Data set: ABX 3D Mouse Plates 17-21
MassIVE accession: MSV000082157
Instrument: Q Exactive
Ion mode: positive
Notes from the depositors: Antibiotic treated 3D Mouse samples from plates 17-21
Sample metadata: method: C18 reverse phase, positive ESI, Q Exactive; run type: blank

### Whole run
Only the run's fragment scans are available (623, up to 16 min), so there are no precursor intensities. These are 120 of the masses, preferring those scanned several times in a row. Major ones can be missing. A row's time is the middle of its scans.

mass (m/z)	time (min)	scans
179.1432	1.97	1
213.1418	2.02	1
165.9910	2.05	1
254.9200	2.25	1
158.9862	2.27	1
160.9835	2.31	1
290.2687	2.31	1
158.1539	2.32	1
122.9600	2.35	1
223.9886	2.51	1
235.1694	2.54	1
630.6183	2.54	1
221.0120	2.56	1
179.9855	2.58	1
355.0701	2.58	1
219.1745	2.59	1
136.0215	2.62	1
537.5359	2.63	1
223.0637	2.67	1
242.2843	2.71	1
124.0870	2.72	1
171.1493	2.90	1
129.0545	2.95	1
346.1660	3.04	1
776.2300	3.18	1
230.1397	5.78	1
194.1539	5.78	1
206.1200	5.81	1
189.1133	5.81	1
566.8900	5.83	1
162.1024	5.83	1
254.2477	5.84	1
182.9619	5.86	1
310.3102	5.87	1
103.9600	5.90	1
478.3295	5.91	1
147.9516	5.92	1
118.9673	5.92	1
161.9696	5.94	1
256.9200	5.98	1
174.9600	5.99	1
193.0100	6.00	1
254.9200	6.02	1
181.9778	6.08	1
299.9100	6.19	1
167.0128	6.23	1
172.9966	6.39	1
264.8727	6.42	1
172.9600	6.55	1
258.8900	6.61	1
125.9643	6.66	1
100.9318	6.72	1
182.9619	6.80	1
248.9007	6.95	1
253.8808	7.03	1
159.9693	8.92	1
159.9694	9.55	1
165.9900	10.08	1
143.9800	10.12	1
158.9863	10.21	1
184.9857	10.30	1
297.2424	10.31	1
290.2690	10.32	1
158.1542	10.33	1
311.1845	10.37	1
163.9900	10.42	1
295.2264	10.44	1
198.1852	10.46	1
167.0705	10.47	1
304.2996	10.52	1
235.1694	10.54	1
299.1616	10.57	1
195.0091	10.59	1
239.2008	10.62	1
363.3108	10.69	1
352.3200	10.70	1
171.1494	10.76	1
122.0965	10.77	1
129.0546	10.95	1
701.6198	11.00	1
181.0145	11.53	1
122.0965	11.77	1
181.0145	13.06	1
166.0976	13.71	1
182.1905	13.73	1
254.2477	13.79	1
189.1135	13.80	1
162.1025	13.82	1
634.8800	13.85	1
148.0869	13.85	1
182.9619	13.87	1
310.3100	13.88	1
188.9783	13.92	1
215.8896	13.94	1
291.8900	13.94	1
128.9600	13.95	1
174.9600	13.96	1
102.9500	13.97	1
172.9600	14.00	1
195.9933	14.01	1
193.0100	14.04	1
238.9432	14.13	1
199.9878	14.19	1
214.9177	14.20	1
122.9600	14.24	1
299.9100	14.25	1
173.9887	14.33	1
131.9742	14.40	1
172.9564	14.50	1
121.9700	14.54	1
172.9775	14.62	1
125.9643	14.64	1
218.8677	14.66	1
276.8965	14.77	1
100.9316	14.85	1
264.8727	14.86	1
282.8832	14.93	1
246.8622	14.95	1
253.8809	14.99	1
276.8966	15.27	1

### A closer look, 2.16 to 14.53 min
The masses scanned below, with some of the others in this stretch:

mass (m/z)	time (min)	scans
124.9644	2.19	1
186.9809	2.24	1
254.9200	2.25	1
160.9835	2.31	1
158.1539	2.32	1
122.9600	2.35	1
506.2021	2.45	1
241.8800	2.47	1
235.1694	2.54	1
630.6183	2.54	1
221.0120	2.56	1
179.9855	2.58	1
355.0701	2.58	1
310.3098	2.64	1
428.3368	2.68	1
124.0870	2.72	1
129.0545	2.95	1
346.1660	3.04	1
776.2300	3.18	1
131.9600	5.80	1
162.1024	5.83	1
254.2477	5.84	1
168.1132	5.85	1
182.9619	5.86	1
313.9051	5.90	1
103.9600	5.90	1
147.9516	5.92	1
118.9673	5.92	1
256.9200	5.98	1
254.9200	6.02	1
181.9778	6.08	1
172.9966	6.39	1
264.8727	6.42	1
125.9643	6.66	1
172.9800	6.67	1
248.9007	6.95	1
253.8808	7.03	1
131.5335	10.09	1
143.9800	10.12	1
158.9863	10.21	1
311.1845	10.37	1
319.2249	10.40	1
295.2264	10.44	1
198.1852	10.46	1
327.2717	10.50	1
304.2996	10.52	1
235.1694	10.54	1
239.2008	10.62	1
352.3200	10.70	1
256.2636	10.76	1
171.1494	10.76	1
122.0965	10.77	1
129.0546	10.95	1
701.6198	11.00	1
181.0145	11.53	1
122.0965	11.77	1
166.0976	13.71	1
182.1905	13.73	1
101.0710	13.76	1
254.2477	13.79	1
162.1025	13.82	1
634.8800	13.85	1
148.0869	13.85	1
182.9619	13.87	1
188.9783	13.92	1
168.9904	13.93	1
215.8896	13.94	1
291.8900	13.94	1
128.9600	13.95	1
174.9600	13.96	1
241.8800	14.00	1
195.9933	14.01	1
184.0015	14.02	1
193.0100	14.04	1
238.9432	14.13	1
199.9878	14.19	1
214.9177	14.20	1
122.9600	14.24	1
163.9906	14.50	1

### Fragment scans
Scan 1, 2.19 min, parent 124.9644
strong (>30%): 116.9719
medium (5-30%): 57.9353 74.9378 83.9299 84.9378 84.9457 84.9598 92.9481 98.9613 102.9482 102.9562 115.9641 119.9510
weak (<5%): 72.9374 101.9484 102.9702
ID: Reads as inorganic or metal-containing ion. Confidence 0.80.

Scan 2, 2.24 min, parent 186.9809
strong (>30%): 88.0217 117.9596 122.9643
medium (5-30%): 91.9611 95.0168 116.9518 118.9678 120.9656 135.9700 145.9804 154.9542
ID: Reads as inorganic or metal-containing ion. Confidence 0.80.

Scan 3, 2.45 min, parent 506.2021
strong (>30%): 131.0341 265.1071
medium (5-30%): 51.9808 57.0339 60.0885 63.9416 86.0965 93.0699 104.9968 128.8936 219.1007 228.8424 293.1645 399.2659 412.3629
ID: Ion C25H32NO10+, likely [M+NH4]+ of C25H28O10; structure open. A better scan would help confirm this. Confidence 0.89.
Peak assignments:
- 57.0339 C3H5O+
- 93.0699 C7H9+
- 131.0341 C5H7O4+
- 219.1007 C13H15O3+
- 265.1071 C14H17O5+
Ranked candidates for C25H28O10 [M+NH4]+:
- CC(C)(c1ccc(OCC(COC=O)OC=O)cc1)c1ccc(OCC(COC=O)OC=O)cc1 (in silico) (0.17)
- not listed (0.83)

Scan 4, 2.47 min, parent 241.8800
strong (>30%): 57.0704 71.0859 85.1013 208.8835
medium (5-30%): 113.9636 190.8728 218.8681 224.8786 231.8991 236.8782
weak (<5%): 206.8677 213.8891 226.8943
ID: Reads as inorganic or metal-containing ion. Confidence 0.80.

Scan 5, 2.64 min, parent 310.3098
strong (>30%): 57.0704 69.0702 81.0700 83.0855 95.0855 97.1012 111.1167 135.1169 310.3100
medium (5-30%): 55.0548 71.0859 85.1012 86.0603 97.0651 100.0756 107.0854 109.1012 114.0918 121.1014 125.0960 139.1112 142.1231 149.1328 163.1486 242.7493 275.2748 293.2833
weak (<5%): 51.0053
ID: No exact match. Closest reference: FA 22:1 amide ([M+H]+ 338.3417), shifted by -28.0313 (-C2H4). Formula C20H39NO, [M+H]+. Probably C2H4 fewer (chain two carbons shorter); the site is not known. The formula is firmer than the structure.
Peak assignments:
- 55.0548 C4H7+
- 57.0704 C4H9+
- 69.0702 C5H9+
- 71.0859 C5H11+
- 81.0700 C6H9+
- 83.0855 C6H11+
- 85.1012 C6H13+
- 86.0603 C4H8NO+
- 95.0855 C7H11+
- 97.0651 C6H9O+
- 97.1012 C7H13+
- 100.0756 C5H10NO+
- 107.0854 C8H11+
- 109.1012 C8H13+
- 111.1167 C8H15+
- 114.0918 C6H12NO+
- 121.1014 C9H13+
- 125.0960 C8H13O+
- 135.1169 C10H15+
- 139.1112 C9H15O+
- 142.1231 C8H16NO+
- 149.1328 C11H17+
- 163.1486 C12H19+
- 293.2833 C20H37O+
- 310.3100 C20H40NO+ (precursor)

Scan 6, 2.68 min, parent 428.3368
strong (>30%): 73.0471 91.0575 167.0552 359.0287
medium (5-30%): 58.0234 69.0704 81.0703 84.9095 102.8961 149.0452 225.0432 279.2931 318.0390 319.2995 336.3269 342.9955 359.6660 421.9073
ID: Reads as siloxane background ion. Confidence 0.95.

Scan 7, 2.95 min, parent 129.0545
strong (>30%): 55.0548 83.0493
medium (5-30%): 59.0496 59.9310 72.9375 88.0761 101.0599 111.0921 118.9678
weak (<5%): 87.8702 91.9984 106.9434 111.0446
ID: Ion formula C6H9O3+; adduct and structure open. Confidence 1.00. Likely class: Lactones.
Peak assignments:
- 55.0548 C4H7+
- 59.0496 C3H7O+
- 83.0493 C5H7O+
- 101.0599 C5H9O2+

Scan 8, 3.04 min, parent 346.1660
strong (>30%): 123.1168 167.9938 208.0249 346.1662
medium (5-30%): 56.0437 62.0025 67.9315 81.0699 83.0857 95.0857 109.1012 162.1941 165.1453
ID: Unassigned.

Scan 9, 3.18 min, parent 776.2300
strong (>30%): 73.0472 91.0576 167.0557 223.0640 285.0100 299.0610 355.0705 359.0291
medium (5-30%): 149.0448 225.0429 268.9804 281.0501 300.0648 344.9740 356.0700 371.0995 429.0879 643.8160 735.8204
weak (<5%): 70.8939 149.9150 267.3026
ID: Reads as siloxane background ion. Confidence 0.95.

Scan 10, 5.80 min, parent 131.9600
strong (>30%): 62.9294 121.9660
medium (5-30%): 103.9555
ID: Reads as inorganic or metal-containing ion. Confidence 0.80.

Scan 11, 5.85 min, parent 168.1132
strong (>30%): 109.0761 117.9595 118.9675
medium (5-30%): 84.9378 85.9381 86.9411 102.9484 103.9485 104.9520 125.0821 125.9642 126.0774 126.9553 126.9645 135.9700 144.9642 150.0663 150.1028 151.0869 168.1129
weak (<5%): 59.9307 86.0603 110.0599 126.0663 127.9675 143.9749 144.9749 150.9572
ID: Ion C8H14N3O+, likely [M+H]+ of C8H13N3O; structure open. Much of the strong signal is not assigned to this ion.

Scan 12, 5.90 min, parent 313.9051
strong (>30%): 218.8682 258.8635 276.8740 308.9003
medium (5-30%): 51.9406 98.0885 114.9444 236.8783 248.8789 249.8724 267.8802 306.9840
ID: Reads as inorganic or metal-containing ion. Confidence 0.80.

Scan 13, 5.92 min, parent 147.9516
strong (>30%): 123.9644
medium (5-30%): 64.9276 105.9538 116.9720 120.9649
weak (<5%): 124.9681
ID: Reads as inorganic or metal-containing ion. Confidence 0.80.

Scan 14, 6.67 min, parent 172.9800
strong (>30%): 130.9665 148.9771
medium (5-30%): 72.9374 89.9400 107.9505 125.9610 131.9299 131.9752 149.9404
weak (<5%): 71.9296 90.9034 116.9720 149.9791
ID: Reads as inorganic or metal-containing ion. Confidence 0.80.

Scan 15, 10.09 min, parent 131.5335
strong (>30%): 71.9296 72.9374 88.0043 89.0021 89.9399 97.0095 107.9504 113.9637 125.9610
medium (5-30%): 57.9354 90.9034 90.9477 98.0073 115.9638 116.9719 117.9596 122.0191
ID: Reads as inorganic or metal-containing ion. Confidence 0.80.

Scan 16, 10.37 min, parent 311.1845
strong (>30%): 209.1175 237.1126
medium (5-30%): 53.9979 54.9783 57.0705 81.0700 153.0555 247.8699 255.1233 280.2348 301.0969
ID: Ion C17H27O5+, likely [M+H]+ of C17H26O5; structure open. Confidence 0.81.
Peak assignments:
- 57.0705 C4H9+
- 81.0700 C6H9+
- 153.0555 C8H9O3+
- 209.1175 C12H17O3+
- 237.1126 C13H17O4+
- 255.1233 C13H19O5+

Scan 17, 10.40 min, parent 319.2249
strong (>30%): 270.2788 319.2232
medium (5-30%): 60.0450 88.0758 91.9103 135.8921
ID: Ion formula probably C18H32NaO3+. Another ion of the same compound would help confirm this.

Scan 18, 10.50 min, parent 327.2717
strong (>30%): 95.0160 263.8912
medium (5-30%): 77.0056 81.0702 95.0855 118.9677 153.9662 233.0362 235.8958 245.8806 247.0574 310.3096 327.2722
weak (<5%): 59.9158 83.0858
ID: No confident match or formula.

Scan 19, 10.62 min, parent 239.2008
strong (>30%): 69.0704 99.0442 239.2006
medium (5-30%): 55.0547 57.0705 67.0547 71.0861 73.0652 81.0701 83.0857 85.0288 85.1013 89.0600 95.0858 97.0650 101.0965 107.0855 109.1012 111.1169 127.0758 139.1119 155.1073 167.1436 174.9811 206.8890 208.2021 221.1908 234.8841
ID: Ion formula C15H27O2+; adduct and structure open. Confidence 1.00.
Peak assignments:
- 55.0547 C4H7+
- 57.0705 C4H9+
- 67.0547 C5H7+
- 69.0704 C5H9+
- 71.0861 C5H11+
- 73.0652 C4H9O+
- 81.0701 C6H9+
- 83.0857 C6H11+
- 85.0288 C4H5O2+
- 85.1013 C6H13+
- 95.0858 C7H11+
- 97.0650 C6H9O+
- 99.0442 C5H7O2+
- 101.0965 C6H13O+
- 107.0855 C8H11+
- 109.1012 C8H13+
- 111.1169 C8H15+
- 127.0758 C7H11O2+
- 139.1119 C9H15O+
- 155.1073 C9H15O2+
- 167.1436 C11H19O+
- 221.1908 C15H25O+
- 239.2006 C15H27O2+ (precursor)

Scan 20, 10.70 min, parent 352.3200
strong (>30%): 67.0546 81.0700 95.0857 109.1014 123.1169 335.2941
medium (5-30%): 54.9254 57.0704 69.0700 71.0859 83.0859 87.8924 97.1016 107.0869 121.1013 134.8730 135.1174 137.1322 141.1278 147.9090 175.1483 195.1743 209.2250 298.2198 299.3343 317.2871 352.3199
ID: Ion C22H42NO2+, likely [M+NH4]+ of C22H38O2; structure open. Confidence 0.90. Likely class: Fatty Acyls.
Peak assignments:
- 57.0704 C4H9+
- 67.0546 C5H7+
- 69.0700 C5H9+
- 71.0859 C5H11+
- 81.0700 C6H9+
- 83.0859 C6H11+
- 95.0857 C7H11+
- 97.1016 C7H13+
- 109.1014 C8H13+
- 121.1013 C9H13+
- 123.1169 C9H15+
- 135.1174 C10H15+
- 137.1322 C10H17+
- 141.1278 C9H17O+
- 175.1483 C13H19+
- 195.1743 C13H23O+
- 335.2941 C22H39O2+
- 352.3199 C22H42NO2+ (precursor)

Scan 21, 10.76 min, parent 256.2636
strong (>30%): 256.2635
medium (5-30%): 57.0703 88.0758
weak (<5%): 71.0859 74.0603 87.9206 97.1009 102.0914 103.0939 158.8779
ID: [M+H]+ of C16H33NO; probably Palmitamide, CCCCCCCCCCCCCCCC(N)=O or a near isomer. Confidence 0.85. Likely class: Fatty Acyls.
Peak assignments:
- 57.0703 C4H9+
- 71.0859 C5H11+
- 74.0603 C3H8NO+
- 88.0758 C4H10NO+
- 97.1009 C7H13+
- 102.0914 C5H12NO+
- 256.2635 C16H34NO+ (precursor)
Ranked candidates for C16H33NO [M+H]+:
- Palmitamide, CCCCCCCCCCCCCCCC(N)=O (0.42)
- not listed (0.58)

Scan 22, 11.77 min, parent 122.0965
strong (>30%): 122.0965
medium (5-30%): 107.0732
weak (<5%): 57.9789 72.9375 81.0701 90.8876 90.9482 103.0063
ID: Tentatively N,N-Dimethylaniline, CN(C)c1ccccc1 (C8H11N, [M+H]+). Confidence 0.56.
Peak assignments:
- 81.0701 C6H9+
- 107.0732 C7H9N+•
- 122.0965 C8H12N+ (precursor)
Ranked candidates for C8H11N [M+H]+:
- N,N-Dimethylaniline, CN(C)c1ccccc1 (0.56)
- 2,4,6-Trimethylpyridine, Cc1cc(C)nc(C)c1 (0.08)
- 2-methylidene-5-propan-2-ylpyrrole, C=C1C=CC(C(C)C)=N1 (0.08)
- not listed (0.28)

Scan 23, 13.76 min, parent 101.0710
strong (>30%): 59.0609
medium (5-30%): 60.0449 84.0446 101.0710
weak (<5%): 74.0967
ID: Ion C4H9N2O+, likely [M+H]+ of C4H8N2O; structure open. Confidence 0.81. Likely class: Carboxylic acids and derivatives.
Peak assignments:
- 59.0609 C2H7N2+
- 60.0449 C2H6NO+
- 84.0446 C4H6NO+
- 101.0710 C4H9N2O+ (precursor)
Ranked candidates for C4H8N2O [M+H]+:
- N-(1-aminoethylidene)acetamide, CC(=O)N=C(C)N (0.10)
- N-(methyliminomethyl)acetamide, CN=CNC(C)=O (0.05)
- not listed (0.85)

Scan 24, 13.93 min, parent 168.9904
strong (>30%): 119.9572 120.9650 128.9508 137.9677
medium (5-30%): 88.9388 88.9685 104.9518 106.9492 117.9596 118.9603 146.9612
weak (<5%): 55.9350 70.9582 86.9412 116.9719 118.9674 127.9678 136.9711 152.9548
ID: Reads as inorganic or metal-containing ion. Confidence 0.80.

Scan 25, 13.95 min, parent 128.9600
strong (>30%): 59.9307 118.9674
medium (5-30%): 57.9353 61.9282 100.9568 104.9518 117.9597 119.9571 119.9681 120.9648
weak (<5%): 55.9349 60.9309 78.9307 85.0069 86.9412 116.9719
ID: Reads as inorganic or metal-containing ion. Confidence 0.65.

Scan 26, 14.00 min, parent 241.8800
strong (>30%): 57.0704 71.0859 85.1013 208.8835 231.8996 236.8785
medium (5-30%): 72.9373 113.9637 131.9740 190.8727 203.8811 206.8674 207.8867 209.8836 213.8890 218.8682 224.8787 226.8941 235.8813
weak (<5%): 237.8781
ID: Reads as inorganic or metal-containing ion. Confidence 0.80.

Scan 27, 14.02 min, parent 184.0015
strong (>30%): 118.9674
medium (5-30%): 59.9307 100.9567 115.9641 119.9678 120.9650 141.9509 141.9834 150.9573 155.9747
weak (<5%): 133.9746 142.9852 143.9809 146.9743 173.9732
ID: Reads as inorganic or metal-containing ion. Confidence 0.80.

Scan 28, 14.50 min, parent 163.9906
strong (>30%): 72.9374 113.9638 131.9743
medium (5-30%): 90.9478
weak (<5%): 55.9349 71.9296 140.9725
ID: Reads as inorganic or metal-containing ion. Confidence 0.80.

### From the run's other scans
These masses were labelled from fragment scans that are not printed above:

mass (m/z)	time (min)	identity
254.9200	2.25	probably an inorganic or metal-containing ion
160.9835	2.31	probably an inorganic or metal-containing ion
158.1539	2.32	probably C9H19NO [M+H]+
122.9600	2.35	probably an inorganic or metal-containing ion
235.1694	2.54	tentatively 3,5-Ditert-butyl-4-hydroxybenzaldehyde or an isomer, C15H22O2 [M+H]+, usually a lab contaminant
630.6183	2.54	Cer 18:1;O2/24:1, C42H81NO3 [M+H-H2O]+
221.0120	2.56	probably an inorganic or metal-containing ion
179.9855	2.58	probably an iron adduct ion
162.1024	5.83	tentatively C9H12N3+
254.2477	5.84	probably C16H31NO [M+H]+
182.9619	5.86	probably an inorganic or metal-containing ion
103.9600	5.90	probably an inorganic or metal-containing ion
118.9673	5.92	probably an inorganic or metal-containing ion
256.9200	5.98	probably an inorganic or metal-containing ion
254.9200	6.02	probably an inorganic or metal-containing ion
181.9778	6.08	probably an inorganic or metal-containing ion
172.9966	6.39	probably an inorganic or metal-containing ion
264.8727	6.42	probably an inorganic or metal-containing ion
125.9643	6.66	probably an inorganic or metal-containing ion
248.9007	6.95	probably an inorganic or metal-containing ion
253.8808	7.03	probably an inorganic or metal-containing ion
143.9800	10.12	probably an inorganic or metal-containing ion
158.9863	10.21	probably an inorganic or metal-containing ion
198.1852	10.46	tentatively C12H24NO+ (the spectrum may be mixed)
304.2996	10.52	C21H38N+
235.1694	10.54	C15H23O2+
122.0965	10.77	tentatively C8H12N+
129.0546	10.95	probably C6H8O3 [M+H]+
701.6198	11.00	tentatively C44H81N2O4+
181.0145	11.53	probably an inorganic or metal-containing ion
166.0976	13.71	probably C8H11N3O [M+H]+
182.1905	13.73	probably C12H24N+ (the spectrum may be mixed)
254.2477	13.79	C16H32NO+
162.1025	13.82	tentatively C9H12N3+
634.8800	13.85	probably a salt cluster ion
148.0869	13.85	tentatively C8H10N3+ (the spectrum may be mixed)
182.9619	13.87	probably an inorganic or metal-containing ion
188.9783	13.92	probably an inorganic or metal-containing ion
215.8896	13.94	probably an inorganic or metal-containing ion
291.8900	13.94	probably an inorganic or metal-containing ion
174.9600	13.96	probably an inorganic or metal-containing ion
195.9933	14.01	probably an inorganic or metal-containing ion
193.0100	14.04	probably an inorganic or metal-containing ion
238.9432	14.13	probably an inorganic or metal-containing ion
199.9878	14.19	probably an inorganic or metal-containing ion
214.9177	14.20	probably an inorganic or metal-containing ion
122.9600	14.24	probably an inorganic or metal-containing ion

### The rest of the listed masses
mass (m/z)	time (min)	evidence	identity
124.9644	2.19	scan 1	probably an inorganic or metal-containing ion
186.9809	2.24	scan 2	probably an inorganic or metal-containing ion
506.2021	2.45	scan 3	probably C25H28O10 [M+NH4]+
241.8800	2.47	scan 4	probably an inorganic or metal-containing ion
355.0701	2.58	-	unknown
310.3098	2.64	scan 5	probably C20H39NO [M+H]+
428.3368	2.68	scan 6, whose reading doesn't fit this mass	unknown
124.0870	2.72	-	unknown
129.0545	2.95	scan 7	C6H9O3+
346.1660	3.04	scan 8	unknown
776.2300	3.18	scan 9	probably a siloxane background ion
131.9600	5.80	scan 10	probably an inorganic or metal-containing ion
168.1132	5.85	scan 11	probably C8H13N3O [M+H]+ (the spectrum may be mixed)
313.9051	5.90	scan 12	probably an inorganic or metal-containing ion
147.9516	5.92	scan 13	probably an inorganic or metal-containing ion
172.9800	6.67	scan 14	probably an inorganic or metal-containing ion
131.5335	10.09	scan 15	probably an inorganic or metal-containing ion
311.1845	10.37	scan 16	probably C17H26O5 [M+H]+
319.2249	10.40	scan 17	tentatively C18H32NaO3+
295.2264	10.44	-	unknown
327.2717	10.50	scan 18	unknown
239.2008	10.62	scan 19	C15H27O2+
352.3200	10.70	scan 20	probably C22H38O2 [M+NH4]+
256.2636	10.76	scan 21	likely Palmitamide or an isomer, C16H33NO [M+H]+, usually a lab contaminant
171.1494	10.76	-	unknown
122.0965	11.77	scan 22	tentatively N,N-Dimethylaniline, C8H11N [M+H]+, usually a lab contaminant
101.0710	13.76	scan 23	probably C4H8N2O [M+H]+
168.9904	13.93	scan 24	probably an inorganic or metal-containing ion
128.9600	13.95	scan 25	probably an inorganic or metal-containing ion
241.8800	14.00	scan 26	probably an inorganic or metal-containing ion
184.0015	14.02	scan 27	probably an inorganic or metal-containing ion
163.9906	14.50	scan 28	probably an inorganic or metal-containing ion